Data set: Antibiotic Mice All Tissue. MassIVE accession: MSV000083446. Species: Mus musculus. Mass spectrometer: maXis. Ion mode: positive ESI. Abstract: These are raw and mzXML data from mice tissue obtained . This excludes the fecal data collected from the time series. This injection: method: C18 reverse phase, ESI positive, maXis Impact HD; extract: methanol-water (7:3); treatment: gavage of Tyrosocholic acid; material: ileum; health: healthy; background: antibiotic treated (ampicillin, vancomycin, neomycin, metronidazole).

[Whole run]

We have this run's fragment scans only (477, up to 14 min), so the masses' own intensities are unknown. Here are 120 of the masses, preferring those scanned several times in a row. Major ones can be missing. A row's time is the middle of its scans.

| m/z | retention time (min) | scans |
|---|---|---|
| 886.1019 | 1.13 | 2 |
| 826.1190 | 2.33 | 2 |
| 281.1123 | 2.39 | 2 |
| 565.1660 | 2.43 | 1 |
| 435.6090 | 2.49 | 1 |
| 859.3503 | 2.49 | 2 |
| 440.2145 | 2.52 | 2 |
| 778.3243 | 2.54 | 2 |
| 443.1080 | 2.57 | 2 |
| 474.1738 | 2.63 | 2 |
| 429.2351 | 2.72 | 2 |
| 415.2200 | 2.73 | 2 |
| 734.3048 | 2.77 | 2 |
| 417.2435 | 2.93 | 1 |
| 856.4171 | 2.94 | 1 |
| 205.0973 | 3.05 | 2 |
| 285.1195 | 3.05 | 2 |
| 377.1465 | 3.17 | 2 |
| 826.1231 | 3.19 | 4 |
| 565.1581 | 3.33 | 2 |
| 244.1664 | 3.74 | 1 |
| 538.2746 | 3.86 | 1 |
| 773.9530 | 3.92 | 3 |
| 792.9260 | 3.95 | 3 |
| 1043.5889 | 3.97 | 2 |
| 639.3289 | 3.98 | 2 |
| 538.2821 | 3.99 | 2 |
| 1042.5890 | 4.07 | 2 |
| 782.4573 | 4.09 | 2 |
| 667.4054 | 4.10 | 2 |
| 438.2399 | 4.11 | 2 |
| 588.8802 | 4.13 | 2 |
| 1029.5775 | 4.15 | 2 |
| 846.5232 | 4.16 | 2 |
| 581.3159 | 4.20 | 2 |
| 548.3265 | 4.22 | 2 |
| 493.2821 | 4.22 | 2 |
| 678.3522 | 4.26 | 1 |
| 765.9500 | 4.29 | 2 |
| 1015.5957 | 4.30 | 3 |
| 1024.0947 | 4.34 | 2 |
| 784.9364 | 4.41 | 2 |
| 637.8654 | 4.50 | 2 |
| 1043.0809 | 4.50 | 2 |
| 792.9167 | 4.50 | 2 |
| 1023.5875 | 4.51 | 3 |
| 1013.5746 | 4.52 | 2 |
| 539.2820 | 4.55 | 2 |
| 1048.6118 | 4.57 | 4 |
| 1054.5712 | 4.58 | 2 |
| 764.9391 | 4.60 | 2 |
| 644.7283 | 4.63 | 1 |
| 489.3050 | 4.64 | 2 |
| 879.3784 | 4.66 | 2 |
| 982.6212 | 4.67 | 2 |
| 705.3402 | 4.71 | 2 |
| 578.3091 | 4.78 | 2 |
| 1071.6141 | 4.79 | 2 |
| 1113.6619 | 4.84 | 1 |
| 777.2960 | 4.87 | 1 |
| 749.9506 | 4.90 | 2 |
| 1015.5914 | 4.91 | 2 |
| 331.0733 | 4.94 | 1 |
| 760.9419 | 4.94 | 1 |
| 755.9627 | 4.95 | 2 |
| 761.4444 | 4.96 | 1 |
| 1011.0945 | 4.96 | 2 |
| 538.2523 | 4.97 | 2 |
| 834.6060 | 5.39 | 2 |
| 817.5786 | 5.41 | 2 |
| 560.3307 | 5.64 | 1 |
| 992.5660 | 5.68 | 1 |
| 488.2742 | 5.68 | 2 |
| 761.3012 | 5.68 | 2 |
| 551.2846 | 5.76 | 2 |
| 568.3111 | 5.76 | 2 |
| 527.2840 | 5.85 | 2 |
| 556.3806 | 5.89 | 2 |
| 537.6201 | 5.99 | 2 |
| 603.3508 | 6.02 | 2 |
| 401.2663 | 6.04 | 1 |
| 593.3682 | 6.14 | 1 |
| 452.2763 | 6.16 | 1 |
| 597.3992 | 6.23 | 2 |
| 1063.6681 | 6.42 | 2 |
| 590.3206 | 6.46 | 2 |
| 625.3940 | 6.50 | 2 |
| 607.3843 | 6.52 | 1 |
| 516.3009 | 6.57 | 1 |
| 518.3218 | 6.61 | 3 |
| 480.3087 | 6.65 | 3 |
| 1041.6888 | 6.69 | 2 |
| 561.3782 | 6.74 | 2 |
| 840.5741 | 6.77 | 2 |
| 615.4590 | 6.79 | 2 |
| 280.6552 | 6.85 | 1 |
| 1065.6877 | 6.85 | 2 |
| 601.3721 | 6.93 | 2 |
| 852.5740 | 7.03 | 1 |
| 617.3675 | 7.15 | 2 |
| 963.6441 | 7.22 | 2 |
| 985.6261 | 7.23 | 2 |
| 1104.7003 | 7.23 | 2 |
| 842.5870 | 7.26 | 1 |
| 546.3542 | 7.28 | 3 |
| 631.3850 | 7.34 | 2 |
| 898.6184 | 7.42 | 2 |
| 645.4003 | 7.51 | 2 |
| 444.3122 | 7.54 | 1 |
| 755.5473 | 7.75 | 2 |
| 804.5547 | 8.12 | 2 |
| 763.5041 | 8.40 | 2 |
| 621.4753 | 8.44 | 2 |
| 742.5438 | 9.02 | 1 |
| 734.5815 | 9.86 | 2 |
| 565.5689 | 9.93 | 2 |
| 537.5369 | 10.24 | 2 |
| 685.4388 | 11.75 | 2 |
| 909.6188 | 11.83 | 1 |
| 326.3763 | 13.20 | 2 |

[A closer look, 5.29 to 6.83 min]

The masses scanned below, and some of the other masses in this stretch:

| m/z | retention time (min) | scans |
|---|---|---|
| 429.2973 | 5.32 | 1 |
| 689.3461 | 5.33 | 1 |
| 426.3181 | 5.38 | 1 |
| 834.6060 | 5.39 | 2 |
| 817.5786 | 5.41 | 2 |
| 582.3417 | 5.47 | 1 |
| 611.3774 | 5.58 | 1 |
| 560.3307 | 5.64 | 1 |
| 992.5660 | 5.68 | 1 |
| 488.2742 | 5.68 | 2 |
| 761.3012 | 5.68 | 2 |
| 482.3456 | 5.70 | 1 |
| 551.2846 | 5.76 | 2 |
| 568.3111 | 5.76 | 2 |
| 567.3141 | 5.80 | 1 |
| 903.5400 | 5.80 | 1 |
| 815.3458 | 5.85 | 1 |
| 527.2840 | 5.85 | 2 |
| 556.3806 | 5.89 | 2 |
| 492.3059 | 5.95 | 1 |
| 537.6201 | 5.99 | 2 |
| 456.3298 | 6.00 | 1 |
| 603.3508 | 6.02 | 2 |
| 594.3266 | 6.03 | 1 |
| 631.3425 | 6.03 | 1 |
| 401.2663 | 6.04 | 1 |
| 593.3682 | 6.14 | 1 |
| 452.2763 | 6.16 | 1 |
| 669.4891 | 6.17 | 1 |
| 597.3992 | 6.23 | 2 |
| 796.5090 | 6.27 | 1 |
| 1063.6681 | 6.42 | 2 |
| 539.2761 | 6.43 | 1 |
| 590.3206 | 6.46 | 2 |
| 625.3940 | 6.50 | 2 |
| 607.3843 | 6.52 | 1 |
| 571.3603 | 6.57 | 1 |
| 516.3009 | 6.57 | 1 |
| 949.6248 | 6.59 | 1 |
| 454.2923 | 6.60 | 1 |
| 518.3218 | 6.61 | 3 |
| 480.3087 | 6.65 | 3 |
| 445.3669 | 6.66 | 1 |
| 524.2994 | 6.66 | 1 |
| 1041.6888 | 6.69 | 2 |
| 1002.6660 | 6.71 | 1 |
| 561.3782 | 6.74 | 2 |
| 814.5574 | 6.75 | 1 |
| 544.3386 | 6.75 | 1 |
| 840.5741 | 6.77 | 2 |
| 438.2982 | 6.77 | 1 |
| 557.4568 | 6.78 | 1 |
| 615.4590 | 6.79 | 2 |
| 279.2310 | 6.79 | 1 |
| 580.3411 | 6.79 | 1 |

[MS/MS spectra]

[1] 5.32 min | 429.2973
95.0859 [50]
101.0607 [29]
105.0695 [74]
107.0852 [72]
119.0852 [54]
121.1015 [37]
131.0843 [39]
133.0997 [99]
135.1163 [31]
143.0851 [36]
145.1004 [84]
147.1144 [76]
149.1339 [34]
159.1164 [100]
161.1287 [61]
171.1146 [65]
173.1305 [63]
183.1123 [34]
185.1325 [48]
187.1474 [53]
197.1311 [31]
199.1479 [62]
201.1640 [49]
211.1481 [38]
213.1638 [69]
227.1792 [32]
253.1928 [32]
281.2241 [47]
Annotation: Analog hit: Dumortierigenin | CC1(C)CC(O)C23CC(OC2=O)C2(C)C(=CCC4C5(C)CCC(O)C(C)(C)C5CCC42C)C3C1 | [M+H]+ | delta -42.0470 | -C3H6. Likely C27H40O4, observed as [M+H]+. The link is tentative.
Fragment ions:
- 253.1928 C19H25+
- 227.1792 C17H23+
- 213.1638 C16H21+
- 211.1481 C16H19+
- 201.1640 C15H21+
- 199.1479 C15H19+
- 197.1311 C15H17+
- 187.1474 C14H19+
- 185.1325 C14H17+
- 173.1305 C13H17+
- 159.1164 C12H15+
- 149.1339 C11H17+
- 145.1004 C11H13+
- 143.0851 C11H11+
- 135.1163 C10H15+
- 133.0997 C10H13+
- 131.0843 C10H11+
- 121.1015 C9H13+
- 119.0852 C9H11+
- 107.0852 C8H11+
- 105.0695 C8H9+
- 95.0859 C7H11+

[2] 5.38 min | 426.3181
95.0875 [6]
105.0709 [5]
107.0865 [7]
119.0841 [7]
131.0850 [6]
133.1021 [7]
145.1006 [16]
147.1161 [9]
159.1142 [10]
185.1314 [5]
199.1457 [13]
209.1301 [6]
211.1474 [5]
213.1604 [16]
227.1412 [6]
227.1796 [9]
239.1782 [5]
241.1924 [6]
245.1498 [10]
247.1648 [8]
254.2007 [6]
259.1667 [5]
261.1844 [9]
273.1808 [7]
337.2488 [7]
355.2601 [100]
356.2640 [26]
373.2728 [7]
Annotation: [M+NH4]+ of cholic acid (C24H40O5); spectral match. CC(CCC(=O)O)C1CCC2C3C(O)CC4CC(O)CCC4(C)C3CC(O)C12C.
Fragment ions:
- 355.2601 C24H35O2+
- 337.2488 C24H33O+
- 227.1796 C17H23+
- 227.1412 C16H19O+
- 211.1474 C16H19+
- 209.1301 C16H17+
- 199.1457 C15H19+
- 185.1314 C14H17+
- 147.1161 C11H15+
- 145.1006 C11H13+
- 133.1021 C10H13+
- 131.0850 C10H11+
- 119.0841 C9H11+
- 107.0865 C8H11+
- 105.0709 C8H9+

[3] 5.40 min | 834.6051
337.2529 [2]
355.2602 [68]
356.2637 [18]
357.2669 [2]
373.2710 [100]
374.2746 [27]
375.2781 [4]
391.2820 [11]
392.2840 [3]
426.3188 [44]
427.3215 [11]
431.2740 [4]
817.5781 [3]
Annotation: Appears at about the same time as scan 2, and the two masses fit one molecule, C24H40O5, as [M+NH4]+ there and [2M+NH4]+ here. So this ion is probably C48H84NO10+.
Fragment ions:
- 391.2820 C24H39O4+
- 373.2710 C24H37O3+
- 355.2602 C24H35O2+

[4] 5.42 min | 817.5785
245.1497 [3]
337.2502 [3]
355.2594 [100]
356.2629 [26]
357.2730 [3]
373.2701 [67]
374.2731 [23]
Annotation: Appears at about the same time as scan 2, and the two masses fit one molecule, C24H40O5, as [M+NH4]+ there and [2M+H]+ here. The ion is then C48H81O10+.
Fragment ions:
- 373.2701 C24H37O3+
- 355.2594 C24H35O2+

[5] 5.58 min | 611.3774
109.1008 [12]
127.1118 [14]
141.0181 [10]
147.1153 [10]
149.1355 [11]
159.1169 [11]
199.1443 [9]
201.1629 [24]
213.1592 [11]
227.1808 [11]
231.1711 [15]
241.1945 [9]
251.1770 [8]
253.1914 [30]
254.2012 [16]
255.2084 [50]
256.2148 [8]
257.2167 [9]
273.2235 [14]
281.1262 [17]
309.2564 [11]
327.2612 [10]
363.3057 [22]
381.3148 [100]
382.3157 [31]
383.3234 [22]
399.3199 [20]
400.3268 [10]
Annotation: Ion formula C33H55O10+; adduct and structure open. (p = 0.99).
Fragment ions:
- 381.3148 C27H41O+
- 309.2564 C23H33+
- 281.1262 C11H21O8+
- 273.2235 C19H29O+
- 255.2084 C19H27+
- 251.1770 C19H23+
- 241.1945 C18H25+
- 227.1808 C17H23+
- 201.1629 C15H21+
- 159.1169 C12H15+
- 147.1153 C11H15+
- 141.0181 C6H5O4+
- 127.1118 C8H15O+
- 109.1008 C8H13+

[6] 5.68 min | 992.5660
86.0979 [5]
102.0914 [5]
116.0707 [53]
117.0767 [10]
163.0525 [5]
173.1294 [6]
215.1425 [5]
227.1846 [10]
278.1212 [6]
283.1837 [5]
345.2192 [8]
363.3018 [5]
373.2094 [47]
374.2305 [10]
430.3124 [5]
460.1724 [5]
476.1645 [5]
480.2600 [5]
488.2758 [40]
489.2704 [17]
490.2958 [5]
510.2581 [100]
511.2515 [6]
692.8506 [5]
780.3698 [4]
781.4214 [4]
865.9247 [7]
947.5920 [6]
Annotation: Likely formula C26H37N3O6 ([2M+NH4]+, ion C52H78N7O12+). This ion alone may not settle the call. (p = 0.80).
Fragment ions:
- 780.3698 C41H54N3O12+
- 227.1846 C11H23N4O+
- 215.1425 C15H19O+
- 173.1294 C8H17N2O2+
- 163.0525 C13H7+
- 116.0707 C5H10NO2+
- 102.0914 C5H12NO+
- 86.0979 C5H12N+

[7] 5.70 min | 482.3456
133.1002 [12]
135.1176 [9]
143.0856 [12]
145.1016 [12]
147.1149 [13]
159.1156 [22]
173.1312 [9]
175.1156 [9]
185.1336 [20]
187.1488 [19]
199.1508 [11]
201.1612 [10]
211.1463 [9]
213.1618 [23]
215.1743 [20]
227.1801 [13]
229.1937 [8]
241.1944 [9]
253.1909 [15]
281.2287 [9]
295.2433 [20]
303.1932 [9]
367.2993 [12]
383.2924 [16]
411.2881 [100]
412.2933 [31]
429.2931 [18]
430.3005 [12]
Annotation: Likely formula C27H44O6 ([M+NH4]+, ion C27H48NO6+). (p = 0.95).
Fragment ions:
- 411.2881 C27H39O3+
- 383.2924 C26H39O2+
- 367.2993 C26H39O+
- 241.1944 C18H25+
- 229.1937 C17H25+
- 227.1801 C17H23+
- 213.1618 C16H21+
- 211.1463 C16H19+
- 187.1488 C14H19+
- 185.1336 C14H17+
- 173.1312 C13H17+
- 159.1156 C12H15+
- 147.1149 C11H15+
- 145.1016 C11H13+
- 143.0856 C11H11+
- 135.1176 C10H15+
- 133.1002 C10H13+

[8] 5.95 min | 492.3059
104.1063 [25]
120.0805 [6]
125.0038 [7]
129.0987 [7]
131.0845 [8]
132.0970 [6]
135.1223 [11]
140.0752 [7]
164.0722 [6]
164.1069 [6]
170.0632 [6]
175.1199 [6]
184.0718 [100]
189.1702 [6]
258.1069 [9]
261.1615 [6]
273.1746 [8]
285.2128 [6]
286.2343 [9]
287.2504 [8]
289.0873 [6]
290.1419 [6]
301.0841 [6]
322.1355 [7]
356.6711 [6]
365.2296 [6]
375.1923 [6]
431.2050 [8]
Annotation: lysophosphatidylcholine; LPC 16:2; C24H46NO7P; [M+H]+.
Fragment ions:
- 375.1923 C18H32O6P+
- 286.2343 C16H32NO3+
- 184.0718 C5H15NO4P+
- 164.1069 C10H14NO+
- 164.0722 C9H10NO2+
- 131.0845 C10H11+
- 120.0805 C8H10N+
- 104.1063 C5H14NO+

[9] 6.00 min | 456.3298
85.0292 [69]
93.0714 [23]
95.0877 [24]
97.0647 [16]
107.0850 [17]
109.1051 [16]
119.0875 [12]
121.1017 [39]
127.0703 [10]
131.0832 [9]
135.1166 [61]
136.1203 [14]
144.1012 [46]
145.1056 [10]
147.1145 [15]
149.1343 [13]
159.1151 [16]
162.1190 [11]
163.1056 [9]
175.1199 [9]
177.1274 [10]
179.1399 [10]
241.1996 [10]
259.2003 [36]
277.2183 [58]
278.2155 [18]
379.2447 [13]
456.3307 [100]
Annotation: Level 3: CAR 18:2;O2 | C25H45NO6 | [M+H]+.
Fragment ions:
- 456.3307 C25H46NO6+ precursor
- 379.2447 C22H35O5+
- 277.2183 C18H29O2+
- 177.1274 C12H17O+
- 159.1151 C12H15+
- 149.1343 C11H17+
- 144.1012 C7H14NO2+
- 135.1166 C10H15+
- 121.1017 C9H13+
- 107.0850 C8H11+
- 97.0647 C6H9O+
- 93.0714 C7H9+
- 85.0292 C4H5O2+

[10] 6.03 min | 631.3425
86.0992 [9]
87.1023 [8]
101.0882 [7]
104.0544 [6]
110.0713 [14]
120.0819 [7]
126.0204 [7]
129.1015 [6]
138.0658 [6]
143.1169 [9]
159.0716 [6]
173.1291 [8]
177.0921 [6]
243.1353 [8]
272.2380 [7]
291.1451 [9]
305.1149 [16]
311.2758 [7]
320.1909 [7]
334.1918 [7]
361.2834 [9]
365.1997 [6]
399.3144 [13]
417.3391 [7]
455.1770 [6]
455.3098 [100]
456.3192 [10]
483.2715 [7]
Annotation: Neutral losses: C6H8O6 to 455.3098.

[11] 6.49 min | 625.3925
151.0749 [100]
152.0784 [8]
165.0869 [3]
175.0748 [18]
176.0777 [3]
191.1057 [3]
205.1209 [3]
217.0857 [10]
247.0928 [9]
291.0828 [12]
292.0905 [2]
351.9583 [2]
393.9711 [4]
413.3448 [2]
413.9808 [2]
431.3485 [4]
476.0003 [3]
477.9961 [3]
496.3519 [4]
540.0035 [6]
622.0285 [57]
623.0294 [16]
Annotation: Likely formula C34H56O10 ([M+H]+, ion C34H57O10+). (p = 0.91).
Fragment ions:
- 217.0857 C13H13O3+
- 175.0748 C11H11O2+
- 151.0749 C9H11O2+

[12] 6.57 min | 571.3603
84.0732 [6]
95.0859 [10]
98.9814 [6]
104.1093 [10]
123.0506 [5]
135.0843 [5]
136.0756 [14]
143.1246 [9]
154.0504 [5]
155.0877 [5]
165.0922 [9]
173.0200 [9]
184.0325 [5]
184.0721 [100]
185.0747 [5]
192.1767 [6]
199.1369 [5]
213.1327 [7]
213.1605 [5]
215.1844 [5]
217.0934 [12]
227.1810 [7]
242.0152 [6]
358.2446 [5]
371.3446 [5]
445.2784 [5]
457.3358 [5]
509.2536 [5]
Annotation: A weak lead: LPC 22:5 or its isomer PC O-22:5, C30H52NO7P, [M+H]+. The selected precursor is its M+1 isotope peak. (p = 0.56)

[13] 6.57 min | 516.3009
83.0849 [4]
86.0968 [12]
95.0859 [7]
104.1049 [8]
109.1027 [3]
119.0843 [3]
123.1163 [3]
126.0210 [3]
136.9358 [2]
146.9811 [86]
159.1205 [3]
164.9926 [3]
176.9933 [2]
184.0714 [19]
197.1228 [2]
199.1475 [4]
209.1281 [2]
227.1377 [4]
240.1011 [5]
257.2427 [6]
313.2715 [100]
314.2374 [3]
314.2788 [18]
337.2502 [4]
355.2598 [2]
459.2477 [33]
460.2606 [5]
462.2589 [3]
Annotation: [M+H]+ of C26H45NO7S; a weak lead is Taurocholic acid, CC(CCC(=O)NCCS(=O)(=O)O)C1CCC2C3C(O)CC4CC(O)CCC4(C)C3CC(O)C12C or something close to it. A better scan would help confirm this. (p = 0.62).
Fragment ions:
- 337.2502 C24H33O+
- 313.2715 C19H37O3+
- 240.1011 C15H14NO2+
- 199.1475 C15H19+
- 95.0859 C7H11+
- 86.0968 C5H12N+
- 83.0849 C6H11+

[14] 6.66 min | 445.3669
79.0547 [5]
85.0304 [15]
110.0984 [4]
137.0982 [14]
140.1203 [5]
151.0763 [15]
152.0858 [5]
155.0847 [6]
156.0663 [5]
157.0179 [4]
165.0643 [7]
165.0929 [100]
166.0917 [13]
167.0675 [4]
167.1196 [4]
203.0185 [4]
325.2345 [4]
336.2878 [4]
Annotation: Best ion formula, uncertain: C29H49O3+. A better scan would help confirm this. (p = 0.74).
Fragment ions:
- 165.0929 C10H13O2+
- 155.0847 C12H11+
- 151.0763 C9H11O2+
- 79.0547 C6H7+

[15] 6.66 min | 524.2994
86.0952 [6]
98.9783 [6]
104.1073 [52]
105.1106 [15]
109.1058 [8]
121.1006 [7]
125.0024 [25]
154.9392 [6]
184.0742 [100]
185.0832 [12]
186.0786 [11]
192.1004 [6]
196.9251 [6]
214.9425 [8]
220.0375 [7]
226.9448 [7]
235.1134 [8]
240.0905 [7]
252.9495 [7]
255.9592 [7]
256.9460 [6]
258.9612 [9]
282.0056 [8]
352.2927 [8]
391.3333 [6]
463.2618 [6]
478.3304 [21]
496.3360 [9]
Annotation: Best ion formula, uncertain: C24H47NO9P+. (p = 0.55).
Fragment ions:
- 235.1134 C17H15O+
- 192.1004 C11H14NO2+
- 154.9392 CO7P+
- 121.1006 C9H13+
- 104.1073 C5H14NO+
- 86.0952 C5H12N+

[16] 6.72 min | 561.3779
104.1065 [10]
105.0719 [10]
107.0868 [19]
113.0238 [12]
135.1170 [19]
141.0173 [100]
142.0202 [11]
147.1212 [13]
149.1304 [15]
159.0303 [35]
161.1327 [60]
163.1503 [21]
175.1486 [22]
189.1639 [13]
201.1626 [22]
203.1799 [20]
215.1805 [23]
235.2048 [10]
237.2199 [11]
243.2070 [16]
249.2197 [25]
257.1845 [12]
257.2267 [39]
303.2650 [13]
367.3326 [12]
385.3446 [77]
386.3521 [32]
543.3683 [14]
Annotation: Best ion formula, uncertain: C33H53O7+. (p = 0.53).
Fragment ions:
- 543.3683 C33H51O6+
- 385.3446 C27H45O+
- 367.3326 C27H43+
- 303.2650 C21H35O+
- 257.2267 C19H29+
- 249.2197 C17H29O+
- 237.2199 C16H29O+
- 235.2048 C16H27O+
- 215.1805 C16H23+
- 203.1799 C15H23+
- 201.1626 C15H21+
- 189.1639 C14H21+
- 175.1486 C13H19+
- 161.1327 C12H17+
- 159.0303 C6H7O5+
- 141.0173 C6H5O4+
- 135.1170 C10H15+
- 113.0238 C5H5O3+
- 107.0868 C8H11+

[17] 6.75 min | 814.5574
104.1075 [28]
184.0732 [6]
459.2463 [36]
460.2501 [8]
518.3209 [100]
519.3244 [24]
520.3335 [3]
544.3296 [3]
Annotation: Best ion formula, uncertain: C44H81NO10P+. A better scan would help confirm this. (p = 0.73).
Fragment ions:
- 518.3209 C26H49NO7P+
- 184.0732 C5H15NO4P+
- 104.1075 C5H14NO+

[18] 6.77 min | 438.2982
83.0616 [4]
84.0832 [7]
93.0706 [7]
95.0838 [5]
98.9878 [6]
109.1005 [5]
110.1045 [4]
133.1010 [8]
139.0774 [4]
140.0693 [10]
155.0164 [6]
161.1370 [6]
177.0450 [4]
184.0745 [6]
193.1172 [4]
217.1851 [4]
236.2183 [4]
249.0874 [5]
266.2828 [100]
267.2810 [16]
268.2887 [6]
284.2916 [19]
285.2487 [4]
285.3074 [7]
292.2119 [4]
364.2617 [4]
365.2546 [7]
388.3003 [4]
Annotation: A weak lead: LPE O-16:1, C21H44NO6P, [M+H]+. (p = 0.59).
Fragment ions:
- 364.2617 C18H39NO4P+
- 284.2916 C18H38NO+
- 266.2828 C18H36N+
- 140.0693 C7H10NO2+
- 133.1010 C10H13+
- 109.1005 C8H13+
- 95.0838 C7H11+
- 93.0706 C7H9+

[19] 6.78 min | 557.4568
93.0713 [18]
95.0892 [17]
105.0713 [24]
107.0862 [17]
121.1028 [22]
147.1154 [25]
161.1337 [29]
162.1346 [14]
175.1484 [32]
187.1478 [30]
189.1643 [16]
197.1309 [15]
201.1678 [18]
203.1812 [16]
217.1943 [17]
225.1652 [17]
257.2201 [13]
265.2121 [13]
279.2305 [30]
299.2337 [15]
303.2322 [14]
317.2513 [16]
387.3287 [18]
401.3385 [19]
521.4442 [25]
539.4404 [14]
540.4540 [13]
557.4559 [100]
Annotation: Best ion formula, uncertain: C36H61O4+. (p = 0.54).
Fragment ions:
- 557.4559 C36H61O4+ precursor
- 539.4404 C36H59O3+
- 401.3385 C27H45O2+
- 387.3287 C26H43O2+
- 303.2322 C20H31O2+
- 299.2337 C21H31O+
- 279.2305 C18H31O2+
- 225.1652 C17H21+
- 217.1943 C16H25+
- 203.1812 C15H23+
- 197.1309 C15H17+
- 189.1643 C14H21+
- 187.1478 C14H19+
- 175.1484 C13H19+
- 161.1337 C12H17+
- 147.1154 C11H15+
- 121.1028 C9H13+
- 107.0862 C8H11+
- 105.0713 C8H9+
- 93.0713 C7H9+

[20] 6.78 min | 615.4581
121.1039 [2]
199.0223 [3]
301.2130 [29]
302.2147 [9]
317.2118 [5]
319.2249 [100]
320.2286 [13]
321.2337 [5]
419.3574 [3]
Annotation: Ion formula C36H64NaO6+; adduct and structure open. (p = 0.96)

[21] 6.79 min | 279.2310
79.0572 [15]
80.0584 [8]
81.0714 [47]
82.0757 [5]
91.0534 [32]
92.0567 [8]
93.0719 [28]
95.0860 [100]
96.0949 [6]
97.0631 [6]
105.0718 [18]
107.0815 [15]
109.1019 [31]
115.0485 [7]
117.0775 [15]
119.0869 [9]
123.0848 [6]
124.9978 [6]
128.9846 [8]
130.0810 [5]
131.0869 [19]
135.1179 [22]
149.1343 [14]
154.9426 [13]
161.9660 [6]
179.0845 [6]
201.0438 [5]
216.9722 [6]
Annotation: Probably FA 18:3, C18H30O2, as [M+H]+. (p = 0.71).
Fragment ions:
- 149.1343 C11H17+
- 135.1179 C10H15+
- 131.0869 C10H11+
- 119.0869 C9H11+
- 109.1019 C8H13+
- 97.0631 C6H9O+
- 95.0860 C7H11+
- 91.0534 C7H7+
- 81.0714 C6H9+

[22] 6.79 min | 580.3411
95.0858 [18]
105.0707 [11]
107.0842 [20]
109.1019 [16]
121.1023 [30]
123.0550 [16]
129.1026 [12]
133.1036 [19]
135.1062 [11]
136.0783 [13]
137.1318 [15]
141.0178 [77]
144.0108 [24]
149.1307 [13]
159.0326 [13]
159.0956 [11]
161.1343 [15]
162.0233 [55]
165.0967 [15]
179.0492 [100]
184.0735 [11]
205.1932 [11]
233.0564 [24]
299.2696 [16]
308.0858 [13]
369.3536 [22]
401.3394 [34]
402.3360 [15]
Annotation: By mass alone: 121.1023 C9H13+, 109.1019 C8H13+.

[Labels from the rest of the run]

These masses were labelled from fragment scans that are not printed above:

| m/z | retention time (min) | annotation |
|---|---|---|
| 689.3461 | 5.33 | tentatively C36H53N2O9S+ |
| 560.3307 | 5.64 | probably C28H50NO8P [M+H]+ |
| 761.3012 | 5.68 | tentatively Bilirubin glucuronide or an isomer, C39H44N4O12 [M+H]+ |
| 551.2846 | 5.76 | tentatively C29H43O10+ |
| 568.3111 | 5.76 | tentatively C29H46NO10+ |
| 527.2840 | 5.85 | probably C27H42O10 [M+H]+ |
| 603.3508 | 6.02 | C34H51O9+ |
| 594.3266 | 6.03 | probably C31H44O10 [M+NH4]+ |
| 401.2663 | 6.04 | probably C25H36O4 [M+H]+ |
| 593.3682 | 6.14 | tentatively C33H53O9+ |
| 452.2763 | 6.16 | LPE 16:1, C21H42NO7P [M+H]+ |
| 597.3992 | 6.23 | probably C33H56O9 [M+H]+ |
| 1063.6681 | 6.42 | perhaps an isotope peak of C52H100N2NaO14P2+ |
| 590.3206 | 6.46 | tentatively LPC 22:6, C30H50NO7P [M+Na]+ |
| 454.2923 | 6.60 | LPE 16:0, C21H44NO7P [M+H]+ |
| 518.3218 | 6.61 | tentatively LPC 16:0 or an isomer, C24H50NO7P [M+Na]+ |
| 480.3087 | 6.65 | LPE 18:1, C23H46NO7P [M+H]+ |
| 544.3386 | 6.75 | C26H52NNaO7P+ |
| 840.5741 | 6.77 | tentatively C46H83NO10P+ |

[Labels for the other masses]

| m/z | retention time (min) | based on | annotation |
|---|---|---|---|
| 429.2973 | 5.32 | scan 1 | probably C27H40O4 [M+H]+ |
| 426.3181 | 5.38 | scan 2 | putatively cholic acid, C24H40O5 [M+NH4]+ |
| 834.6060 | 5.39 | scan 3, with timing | probably [2M+NH4]+ of the molecule that gives 426.3181 (putatively cholic acid) |
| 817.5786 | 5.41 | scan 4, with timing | probably [2M+H]+ of the molecule that gives 426.3181 (putatively cholic acid) |
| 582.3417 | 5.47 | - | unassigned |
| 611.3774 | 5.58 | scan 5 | C33H55O10+ |
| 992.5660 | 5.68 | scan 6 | probably C26H37N3O6 [2M+NH4]+ |
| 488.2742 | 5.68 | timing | probably [M+H]+ of the molecule that gives 992.5660 (C26H37N3O6) |
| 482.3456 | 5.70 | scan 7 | probably C27H44O6 [M+NH4]+ |
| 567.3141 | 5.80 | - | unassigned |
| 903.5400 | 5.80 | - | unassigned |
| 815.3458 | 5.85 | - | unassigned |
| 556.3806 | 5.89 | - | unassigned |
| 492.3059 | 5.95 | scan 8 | LPC 16:2, C24H46NO7P [M+H]+ |
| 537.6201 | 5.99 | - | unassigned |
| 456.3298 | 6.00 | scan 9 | CAR 18:2;O2, C25H45NO6 [M+H]+ |
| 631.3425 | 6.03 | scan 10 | unassigned |
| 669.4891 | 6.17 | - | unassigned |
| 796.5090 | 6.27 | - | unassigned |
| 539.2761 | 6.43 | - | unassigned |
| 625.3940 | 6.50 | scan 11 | probably C34H56O10 [M+H]+ |
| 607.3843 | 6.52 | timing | probably [M+H-H2O]+ of the molecule that gives 625.3940 (C34H56O10) |
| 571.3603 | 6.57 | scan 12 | perhaps an isotope peak of C30H53NO7P+ |
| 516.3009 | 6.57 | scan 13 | tentatively Taurocholic acid or an isomer, C26H45NO7S [M+H]+ |
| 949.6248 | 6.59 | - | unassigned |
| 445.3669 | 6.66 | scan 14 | tentatively C29H49O3+ |
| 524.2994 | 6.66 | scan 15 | tentatively C24H47NO9P+ |
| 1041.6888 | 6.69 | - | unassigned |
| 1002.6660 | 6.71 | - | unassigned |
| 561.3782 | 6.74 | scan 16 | tentatively C33H53O7+ |
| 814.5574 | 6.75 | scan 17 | tentatively C44H81NO10P+ |
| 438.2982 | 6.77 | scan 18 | tentatively LPE O-16:1, C21H44NO6P [M+H]+ |
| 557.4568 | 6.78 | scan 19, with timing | probably [2M+H]+ of the molecule that gives 279.2310 (likely FA 18:3) |
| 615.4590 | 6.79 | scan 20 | C36H64NaO6+ |
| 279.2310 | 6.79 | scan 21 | likely FA 18:3, C18H30O2 [M+H]+ |
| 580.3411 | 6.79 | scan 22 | unassigned |

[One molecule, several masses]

- At 5.38 min, 3 masses probably come from one molecule, putatively cholic acid (C24H40O5): 426.3181 [M+NH4]+, 817.5786 [2M+H]+ and 834.6060 [2M+NH4]+.
- At 5.68 min, 2 masses probably come from one molecule, C26H37N3O6: 992.5660 [2M+NH4]+ and 488.2742 [M+H]+.
- At 6.50 min, 2 masses probably come from one molecule, C34H56O10: 625.3940 [M+H]+ and 607.3843 [M+H-H2O]+.
- At 6.79 min, 2 masses probably come from one molecule, likely FA 18:3 (C18H30O2): 279.2310 [M+H]+ and 557.4568 [2M+H]+.